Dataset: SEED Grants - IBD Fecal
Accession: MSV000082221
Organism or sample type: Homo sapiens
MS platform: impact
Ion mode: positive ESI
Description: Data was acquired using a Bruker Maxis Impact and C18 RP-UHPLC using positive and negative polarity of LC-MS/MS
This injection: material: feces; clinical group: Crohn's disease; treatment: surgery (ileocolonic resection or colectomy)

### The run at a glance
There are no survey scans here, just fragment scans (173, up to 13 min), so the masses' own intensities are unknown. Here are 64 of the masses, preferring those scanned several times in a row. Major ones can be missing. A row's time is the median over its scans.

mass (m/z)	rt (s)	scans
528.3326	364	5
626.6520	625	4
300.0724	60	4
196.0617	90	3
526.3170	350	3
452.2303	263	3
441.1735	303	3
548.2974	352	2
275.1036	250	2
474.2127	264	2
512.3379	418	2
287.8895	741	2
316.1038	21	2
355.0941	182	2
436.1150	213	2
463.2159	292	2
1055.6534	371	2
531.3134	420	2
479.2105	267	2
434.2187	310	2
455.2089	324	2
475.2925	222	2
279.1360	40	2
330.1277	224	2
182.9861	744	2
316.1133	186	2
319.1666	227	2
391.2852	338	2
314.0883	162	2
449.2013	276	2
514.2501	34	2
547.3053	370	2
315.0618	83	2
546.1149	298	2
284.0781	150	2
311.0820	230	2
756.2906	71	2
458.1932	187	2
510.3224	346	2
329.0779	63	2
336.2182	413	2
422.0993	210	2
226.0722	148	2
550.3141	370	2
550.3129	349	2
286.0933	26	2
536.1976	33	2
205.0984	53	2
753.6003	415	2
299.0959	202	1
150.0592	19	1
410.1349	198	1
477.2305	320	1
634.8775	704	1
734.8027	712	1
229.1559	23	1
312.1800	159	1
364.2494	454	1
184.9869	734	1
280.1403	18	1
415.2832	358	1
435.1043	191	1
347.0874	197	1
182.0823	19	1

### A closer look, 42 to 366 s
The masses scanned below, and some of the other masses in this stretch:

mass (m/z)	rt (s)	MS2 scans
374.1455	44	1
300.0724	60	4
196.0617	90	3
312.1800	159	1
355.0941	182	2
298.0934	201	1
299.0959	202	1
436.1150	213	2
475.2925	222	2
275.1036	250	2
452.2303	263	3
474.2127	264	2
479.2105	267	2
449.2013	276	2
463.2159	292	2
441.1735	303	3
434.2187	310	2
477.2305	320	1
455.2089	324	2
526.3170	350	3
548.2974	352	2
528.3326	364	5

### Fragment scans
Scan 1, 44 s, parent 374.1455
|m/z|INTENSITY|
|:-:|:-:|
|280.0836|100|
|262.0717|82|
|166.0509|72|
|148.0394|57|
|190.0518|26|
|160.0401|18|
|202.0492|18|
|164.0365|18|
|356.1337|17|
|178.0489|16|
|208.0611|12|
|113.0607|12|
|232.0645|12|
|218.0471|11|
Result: Reads as calcium adduct ion (CaC13H29NO7Na+). (p = 0.65)

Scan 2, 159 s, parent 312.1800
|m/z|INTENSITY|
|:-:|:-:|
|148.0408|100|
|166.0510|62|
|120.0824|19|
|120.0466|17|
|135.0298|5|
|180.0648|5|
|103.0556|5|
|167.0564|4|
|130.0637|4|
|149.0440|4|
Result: Low-mass fragments fit 120.0824 C8H10N+. Commonly read as 120.0824 (phenylalanine immonium), though other structures fit. Formula candidates: C16H26NO5+ 0.47.

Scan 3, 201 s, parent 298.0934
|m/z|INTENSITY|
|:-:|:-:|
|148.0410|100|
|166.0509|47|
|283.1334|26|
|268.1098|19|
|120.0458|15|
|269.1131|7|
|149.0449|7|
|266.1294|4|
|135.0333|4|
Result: Mass differences fit C5H8O4 to 166.0509. Fragment formulas: 166.0509 C8H8NO3+, 148.0410 C8H6NO2+, 120.0458 C7H6NO+. Likely formula C13H15NO7 ([M+H]+, ion C13H16NO7+). (p = 0.73)

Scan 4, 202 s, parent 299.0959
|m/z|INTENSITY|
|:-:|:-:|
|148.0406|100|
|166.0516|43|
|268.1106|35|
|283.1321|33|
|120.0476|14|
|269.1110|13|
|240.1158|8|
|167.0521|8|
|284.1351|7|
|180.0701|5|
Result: Tentative composition C13H16NO7+. The selected precursor is its M+1 isotope peak. (p = 0.73)

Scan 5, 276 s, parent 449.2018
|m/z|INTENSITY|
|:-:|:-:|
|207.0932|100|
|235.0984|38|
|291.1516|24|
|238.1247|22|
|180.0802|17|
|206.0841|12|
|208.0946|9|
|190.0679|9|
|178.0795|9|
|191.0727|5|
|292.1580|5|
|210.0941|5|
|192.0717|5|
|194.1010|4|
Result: [M+H]+ of C27H29ClN2O2, probably NC(=O)C(CCN1CCC(O)(c2ccc(Cl)cc2)CC1)(c1ccccc1)c1ccccc1. (p = 0.71). Likely class: Benzene and substituted derivatives. This scan alone may not settle the call.
Candidates for C27H29ClN2O2 [M+H]+, with the chance of each: NC(=O)C(CCN1CCC(O)(c2ccc(Cl)cc2)CC1)(c1ccccc1)c1ccccc1: 71%; something else: 29%

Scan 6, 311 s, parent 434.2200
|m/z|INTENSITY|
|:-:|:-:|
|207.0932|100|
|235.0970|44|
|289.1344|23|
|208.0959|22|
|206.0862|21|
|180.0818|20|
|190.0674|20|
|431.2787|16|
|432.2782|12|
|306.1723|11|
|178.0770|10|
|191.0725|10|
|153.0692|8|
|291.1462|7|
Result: Peaks explained: 306.1723 C18H20N5+, 291.1462 C14H19N4O3+, 289.1344 C19H17N2O+, 207.0932 C14H11N2+, 190.0674 C14H8N+, 180.0818 C13H10N+. Ion formula C24H28N5O3+; adduct and structure open. (p = 0.95)

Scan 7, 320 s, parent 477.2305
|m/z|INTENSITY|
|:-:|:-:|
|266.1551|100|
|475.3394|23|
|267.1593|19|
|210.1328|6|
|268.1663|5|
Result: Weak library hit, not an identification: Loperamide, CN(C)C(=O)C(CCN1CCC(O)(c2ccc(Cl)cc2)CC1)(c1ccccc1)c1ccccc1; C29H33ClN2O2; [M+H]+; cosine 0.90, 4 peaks.

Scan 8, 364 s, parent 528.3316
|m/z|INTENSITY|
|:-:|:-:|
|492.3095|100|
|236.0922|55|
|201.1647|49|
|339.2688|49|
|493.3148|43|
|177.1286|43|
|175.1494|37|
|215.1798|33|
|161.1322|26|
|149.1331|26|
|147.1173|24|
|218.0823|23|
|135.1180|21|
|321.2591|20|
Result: Ion formula C31H46NO6+; adduct and structure open. (p = 0.94)

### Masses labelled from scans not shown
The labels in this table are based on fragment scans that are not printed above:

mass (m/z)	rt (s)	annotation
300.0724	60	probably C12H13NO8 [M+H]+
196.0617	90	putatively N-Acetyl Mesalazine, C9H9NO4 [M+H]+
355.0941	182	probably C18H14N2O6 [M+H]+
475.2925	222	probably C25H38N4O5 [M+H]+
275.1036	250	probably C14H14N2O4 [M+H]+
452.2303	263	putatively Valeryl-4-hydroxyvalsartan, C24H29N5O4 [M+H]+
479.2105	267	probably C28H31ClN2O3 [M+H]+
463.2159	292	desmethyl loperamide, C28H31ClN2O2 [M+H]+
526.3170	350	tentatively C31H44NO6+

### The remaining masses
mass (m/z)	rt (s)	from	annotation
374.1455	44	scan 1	probably a calcium adduct ion
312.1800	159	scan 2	not assigned
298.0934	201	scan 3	probably C13H15NO7 [M+H]+
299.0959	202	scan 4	perhaps an isotope peak of C13H16NO7+
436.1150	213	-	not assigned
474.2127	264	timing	probably [M+Na]+ of the molecule that gives 452.2303 (putatively Valeryl-4-hydroxyvalsartan)
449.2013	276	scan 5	likely NC(=O)C(CCN1CCC(O)(c2ccc(Cl)cc2)CC1)(c1ccccc1)c1ccccc1, C27H29ClN2O2 [M+H]+
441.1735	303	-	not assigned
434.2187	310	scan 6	C24H28N5O3+
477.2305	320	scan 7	not assigned
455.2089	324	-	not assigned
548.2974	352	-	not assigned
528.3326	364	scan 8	C31H46NO6+

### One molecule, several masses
- At 263 s, 2 masses probably come from one molecule, putatively Valeryl-4-hydroxyvalsartan (C24H29N5O4): 452.2303 [M+H]+ and 474.2127 [M+Na]+.